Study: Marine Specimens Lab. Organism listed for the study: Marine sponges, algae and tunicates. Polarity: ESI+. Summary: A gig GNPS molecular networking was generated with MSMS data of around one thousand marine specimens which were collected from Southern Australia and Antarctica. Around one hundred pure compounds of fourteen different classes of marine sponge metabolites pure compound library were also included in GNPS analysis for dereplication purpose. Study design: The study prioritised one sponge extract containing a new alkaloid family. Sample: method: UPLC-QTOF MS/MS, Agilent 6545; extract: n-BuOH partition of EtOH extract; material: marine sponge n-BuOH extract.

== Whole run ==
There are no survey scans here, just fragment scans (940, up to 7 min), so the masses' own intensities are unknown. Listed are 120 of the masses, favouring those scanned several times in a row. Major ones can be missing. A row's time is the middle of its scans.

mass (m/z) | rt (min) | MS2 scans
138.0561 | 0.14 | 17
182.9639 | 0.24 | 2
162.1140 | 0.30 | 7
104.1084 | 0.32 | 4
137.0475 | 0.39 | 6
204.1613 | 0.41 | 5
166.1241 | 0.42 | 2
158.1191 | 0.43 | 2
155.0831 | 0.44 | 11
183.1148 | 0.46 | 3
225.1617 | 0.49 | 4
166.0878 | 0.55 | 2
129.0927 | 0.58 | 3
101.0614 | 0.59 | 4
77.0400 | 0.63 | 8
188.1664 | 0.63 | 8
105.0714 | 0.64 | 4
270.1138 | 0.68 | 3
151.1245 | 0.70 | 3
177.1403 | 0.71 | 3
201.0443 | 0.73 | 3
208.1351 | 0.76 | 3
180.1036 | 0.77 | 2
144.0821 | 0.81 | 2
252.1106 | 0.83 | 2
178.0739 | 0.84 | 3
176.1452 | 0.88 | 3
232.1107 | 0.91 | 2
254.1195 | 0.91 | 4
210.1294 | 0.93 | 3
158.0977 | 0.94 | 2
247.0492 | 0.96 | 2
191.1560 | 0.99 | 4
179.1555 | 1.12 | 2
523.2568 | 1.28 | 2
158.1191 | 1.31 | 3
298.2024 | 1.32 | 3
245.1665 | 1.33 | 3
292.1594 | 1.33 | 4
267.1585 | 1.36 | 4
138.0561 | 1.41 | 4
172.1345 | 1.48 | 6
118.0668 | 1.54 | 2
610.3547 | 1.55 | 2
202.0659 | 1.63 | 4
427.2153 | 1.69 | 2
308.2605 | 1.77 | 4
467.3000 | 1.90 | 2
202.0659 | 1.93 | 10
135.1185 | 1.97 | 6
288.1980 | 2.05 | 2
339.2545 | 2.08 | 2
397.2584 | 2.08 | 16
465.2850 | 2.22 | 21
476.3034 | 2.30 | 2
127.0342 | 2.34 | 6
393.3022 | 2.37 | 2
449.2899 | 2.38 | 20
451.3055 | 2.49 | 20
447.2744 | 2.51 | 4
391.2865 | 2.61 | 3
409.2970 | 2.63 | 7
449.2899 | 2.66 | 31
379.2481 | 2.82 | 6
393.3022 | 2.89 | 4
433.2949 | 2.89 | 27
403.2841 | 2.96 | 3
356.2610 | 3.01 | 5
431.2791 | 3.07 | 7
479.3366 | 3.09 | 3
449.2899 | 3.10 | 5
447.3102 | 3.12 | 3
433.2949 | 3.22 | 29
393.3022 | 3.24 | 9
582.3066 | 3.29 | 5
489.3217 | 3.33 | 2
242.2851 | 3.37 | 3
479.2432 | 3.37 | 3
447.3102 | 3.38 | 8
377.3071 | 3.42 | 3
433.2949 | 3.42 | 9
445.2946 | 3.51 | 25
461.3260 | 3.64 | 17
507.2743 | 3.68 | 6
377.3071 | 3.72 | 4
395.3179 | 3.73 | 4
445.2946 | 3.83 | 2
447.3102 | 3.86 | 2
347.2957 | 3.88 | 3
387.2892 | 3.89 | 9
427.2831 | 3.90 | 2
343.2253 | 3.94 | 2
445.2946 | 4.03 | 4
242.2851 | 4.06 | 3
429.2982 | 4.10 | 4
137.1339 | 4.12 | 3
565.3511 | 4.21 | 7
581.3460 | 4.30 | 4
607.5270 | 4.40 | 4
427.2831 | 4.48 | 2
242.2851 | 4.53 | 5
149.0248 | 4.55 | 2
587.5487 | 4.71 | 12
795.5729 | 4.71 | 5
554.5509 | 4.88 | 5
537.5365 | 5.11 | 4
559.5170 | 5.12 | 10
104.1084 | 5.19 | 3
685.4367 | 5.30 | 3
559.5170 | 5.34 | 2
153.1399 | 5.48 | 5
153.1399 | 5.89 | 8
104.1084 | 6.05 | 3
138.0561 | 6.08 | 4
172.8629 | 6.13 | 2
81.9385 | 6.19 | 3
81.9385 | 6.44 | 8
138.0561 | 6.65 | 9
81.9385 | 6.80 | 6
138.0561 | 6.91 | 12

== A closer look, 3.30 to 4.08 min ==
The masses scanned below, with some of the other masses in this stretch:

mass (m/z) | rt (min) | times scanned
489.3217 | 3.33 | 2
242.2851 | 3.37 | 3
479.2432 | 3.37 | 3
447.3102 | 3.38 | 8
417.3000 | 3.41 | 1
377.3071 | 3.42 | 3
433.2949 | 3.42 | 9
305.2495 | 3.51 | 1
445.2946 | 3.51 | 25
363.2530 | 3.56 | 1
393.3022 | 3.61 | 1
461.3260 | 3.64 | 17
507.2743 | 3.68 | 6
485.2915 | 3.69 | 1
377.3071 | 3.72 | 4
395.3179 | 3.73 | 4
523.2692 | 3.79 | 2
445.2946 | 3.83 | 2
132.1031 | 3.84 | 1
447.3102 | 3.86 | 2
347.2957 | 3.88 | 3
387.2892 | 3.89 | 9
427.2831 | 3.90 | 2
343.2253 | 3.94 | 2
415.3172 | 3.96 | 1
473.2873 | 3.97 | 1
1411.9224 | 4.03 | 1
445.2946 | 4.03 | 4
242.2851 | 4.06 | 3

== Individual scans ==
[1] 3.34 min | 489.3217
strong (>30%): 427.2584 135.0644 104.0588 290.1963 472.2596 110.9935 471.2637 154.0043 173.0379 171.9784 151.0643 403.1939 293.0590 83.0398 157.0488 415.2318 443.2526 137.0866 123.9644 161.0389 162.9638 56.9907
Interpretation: No formula scored well. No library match.

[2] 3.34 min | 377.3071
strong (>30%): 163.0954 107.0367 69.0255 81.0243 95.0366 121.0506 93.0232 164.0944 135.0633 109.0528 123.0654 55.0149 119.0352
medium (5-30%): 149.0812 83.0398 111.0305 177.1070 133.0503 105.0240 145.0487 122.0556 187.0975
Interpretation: Ion formula probably C24H41O3+. This scan alone may not settle the call. Some main peaks are unassigned, so the spectrum may be mixed.

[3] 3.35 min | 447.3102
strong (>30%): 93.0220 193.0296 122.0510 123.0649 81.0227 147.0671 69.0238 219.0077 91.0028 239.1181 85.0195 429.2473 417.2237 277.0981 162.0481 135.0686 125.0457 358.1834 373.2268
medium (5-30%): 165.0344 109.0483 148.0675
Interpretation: Low-mass fragments fit 109.0483 C3H9O4+. No formula scored well. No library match.

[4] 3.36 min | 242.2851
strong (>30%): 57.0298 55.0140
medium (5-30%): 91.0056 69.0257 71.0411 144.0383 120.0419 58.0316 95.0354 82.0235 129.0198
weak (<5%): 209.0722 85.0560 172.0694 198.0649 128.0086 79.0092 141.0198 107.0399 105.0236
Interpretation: The ion is C16H36N+. This scan alone may not settle the call. Some main peaks are unassigned, so the spectrum may be mixed.

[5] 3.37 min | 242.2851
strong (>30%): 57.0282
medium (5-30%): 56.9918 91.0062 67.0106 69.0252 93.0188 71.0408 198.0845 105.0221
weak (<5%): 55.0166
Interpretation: Ion formula probably C16H36N+. This scan alone may not settle the call. Some main peaks are unassigned, so the spectrum may be mixed.

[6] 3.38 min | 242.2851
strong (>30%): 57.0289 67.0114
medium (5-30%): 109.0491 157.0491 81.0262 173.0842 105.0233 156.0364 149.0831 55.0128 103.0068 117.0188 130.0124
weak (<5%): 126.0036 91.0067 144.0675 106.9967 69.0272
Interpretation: The ion is C16H36N+. This scan alone may not settle the call. Some main peaks are unassigned, so the spectrum may be mixed.

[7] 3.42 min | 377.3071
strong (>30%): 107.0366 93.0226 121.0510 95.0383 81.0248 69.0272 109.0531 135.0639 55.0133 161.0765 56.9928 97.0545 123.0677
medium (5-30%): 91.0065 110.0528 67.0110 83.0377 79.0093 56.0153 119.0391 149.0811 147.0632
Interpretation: Ion formula probably C24H41O3+. This scan alone may not settle the call. Some main peaks are unassigned, so the spectrum may be mixed.

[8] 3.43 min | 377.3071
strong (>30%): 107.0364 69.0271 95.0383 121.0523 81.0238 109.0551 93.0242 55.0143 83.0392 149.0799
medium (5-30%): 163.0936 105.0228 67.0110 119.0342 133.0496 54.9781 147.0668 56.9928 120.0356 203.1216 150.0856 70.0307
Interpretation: Ion formula probably C24H41O3+. This scan alone may not settle the call. Some main peaks are unassigned, so the spectrum may be mixed.

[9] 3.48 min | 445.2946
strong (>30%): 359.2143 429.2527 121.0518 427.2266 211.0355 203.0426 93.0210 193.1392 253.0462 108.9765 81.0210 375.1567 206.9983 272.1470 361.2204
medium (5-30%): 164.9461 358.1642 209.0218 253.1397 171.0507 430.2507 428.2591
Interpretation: Ion formula probably C27H41O5+. Another ion of the same compound would help confirm this. Some main peaks are unassigned, so the spectrum may be mixed.

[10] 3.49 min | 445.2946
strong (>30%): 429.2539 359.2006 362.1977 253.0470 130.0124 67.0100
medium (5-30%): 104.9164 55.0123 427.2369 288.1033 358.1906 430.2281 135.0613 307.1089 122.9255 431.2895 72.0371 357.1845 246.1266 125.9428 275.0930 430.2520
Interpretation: Ion formula probably C27H41O5+. Another ion of the same compound would help confirm this. Some main peaks are unassigned, so the spectrum may be mixed.

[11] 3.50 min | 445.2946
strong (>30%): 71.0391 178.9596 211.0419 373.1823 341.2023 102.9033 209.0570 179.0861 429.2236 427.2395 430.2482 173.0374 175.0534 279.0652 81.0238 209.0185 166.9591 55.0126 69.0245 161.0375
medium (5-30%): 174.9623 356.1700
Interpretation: Ion formula probably C27H41O5+. Another ion of the same compound would help confirm this. Some main peaks are unassigned, so the spectrum may be mixed.

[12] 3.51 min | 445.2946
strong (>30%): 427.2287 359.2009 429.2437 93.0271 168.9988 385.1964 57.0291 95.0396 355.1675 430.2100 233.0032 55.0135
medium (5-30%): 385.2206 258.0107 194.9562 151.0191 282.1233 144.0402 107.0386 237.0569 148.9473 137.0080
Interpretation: Ion formula probably C27H41O5+. Another ion of the same compound would help confirm this. Some main peaks are unassigned, so the spectrum may be mixed.

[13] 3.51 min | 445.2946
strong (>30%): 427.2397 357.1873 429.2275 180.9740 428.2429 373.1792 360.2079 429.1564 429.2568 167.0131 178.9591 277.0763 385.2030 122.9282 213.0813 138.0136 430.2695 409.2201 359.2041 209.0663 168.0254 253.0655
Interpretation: Ion formula probably C27H41O5+. Another ion of the same compound would help confirm this. Some main peaks are unassigned, so the spectrum may be mixed.

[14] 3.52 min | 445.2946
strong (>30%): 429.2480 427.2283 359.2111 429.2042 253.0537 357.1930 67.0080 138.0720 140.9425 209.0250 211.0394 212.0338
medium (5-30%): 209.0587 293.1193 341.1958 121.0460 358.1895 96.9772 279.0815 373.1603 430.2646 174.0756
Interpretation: Ion formula probably C27H41O5+. Another ion of the same compound would help confirm this. Some main peaks are unassigned, so the spectrum may be mixed.

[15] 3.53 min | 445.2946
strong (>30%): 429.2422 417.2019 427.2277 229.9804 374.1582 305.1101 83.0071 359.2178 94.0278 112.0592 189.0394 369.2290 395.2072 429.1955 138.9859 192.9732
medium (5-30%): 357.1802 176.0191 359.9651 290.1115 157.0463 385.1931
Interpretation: Ion formula probably C27H41O5+. Another ion of the same compound would help confirm this. Some main peaks are unassigned, so the spectrum may be mixed.

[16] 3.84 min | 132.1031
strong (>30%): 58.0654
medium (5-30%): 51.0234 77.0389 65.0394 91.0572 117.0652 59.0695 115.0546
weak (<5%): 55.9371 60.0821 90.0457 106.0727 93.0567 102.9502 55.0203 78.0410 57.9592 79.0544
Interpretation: Low-mass fragments fit 58.0654 C3H8N+. No formula scored well. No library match.

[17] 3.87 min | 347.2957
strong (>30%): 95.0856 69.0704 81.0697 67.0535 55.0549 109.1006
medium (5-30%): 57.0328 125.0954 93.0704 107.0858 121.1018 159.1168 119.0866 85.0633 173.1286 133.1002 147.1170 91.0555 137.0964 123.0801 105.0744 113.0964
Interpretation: Tentatively the lipid FA 23:4 (C23H38O2, [M+H]+). This scan alone may not settle the call.
Fragment ions:
159.1168: C12H15+ (C11H24O2 lost)
147.1170: C11H15+
137.0964: C9H13O+
133.1002: C10H13+
125.0954: C8H13O+
123.0801: C8H11O+
121.1018: C9H13+
119.0866: C9H11+
113.0964: C7H13O+
109.1006: C8H13+
107.0858: C8H11+
95.0856: C7H11+
93.0704: C7H9+
91.0555: C7H7+
85.0633: C5H9O+
81.0697: C6H9+
69.0704: C5H9+
67.0535: C5H7+
57.0328: C3H5O+
55.0549: C4H7+

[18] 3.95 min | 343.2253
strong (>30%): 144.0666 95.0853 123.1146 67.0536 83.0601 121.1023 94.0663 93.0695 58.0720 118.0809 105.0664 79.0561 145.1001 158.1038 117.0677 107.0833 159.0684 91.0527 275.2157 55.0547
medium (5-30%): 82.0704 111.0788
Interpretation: Ion formula probably C22H31O3+. Some main peaks are unassigned, so the spectrum may be mixed.

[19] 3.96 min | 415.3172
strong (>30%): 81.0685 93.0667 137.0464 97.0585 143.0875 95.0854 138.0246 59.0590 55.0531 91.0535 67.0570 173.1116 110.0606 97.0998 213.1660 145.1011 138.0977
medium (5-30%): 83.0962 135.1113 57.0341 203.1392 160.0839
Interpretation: Ion formula probably C27H43O3+. This scan alone may not settle the call. Some main peaks are unassigned, so the spectrum may be mixed.

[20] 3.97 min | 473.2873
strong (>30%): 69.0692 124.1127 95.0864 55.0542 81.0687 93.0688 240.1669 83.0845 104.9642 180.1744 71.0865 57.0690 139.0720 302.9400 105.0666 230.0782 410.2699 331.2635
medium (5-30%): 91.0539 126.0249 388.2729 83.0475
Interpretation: Low-mass fragments fit 124.1127 C8H14N+, 95.0864 C7H11+, 83.0845 C6H11+, 71.0865 C5H11+, 69.0692 C5H9+, 57.0690 C4H9+, 55.0542 C4H7+. No formula scored well. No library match.

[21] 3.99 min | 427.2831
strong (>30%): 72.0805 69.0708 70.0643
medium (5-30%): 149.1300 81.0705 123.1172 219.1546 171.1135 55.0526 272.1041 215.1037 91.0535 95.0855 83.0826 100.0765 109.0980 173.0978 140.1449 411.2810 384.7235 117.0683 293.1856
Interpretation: Low-mass fragments fit 123.1172 C9H15+, 100.0765 C5H10NO+, 95.0855 C7H11+, 81.0705 C6H9+, 72.0805 C4H10N+, 70.0643 C4H8N+, 69.0708 C5H9+. Commonly read as 70.0643 (proline immonium), though other structures fit. No formula scored well. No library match.

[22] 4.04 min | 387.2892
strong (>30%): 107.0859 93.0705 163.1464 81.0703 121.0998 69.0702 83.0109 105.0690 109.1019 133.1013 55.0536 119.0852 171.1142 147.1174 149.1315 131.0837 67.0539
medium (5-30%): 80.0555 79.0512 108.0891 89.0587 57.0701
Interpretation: Low-mass fragments fit 147.1174 C11H15+, 133.1013 C10H13+, 109.1019 C8H13+, 107.0859 C8H11+, 93.0705 C7H9+, 89.0587 C4H9O2+, 81.0703 C6H9+, 69.0702 C5H9+, 57.0701 C4H9+, 55.0536 C4H7+. Commonly read as 89.0587 (polyethylene glycol unit), though other structures fit. No formula scored well. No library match.

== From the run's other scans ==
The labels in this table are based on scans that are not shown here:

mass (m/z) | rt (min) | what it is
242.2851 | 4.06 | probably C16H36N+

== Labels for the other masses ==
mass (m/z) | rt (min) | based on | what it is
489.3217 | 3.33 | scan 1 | unassigned
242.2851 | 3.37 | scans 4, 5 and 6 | probably C16H36N+ (the spectrum may be mixed)
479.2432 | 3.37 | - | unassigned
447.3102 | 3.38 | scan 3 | unassigned
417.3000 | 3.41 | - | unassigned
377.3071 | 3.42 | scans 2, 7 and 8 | tentatively C24H41O3+ (the spectrum may be mixed)
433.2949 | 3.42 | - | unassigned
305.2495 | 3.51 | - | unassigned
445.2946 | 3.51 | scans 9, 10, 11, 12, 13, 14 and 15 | tentatively C27H41O5+ (the spectrum may be mixed)
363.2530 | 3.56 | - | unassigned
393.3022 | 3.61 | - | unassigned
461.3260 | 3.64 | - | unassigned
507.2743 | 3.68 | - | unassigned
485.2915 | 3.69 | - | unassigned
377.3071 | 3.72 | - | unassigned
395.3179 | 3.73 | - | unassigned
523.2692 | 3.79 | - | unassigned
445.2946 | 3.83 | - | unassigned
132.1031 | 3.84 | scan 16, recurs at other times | unassigned (perhaps background, or a peak's tail)
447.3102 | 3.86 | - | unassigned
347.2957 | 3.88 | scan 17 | tentatively FA 23:4, C23H38O2 [M+H]+
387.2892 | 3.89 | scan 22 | unassigned
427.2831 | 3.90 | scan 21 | unassigned
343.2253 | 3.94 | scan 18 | tentatively C22H31O3+ (the spectrum may be mixed)
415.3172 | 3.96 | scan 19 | tentatively C27H43O3+ (the spectrum may be mixed)
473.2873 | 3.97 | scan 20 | unassigned
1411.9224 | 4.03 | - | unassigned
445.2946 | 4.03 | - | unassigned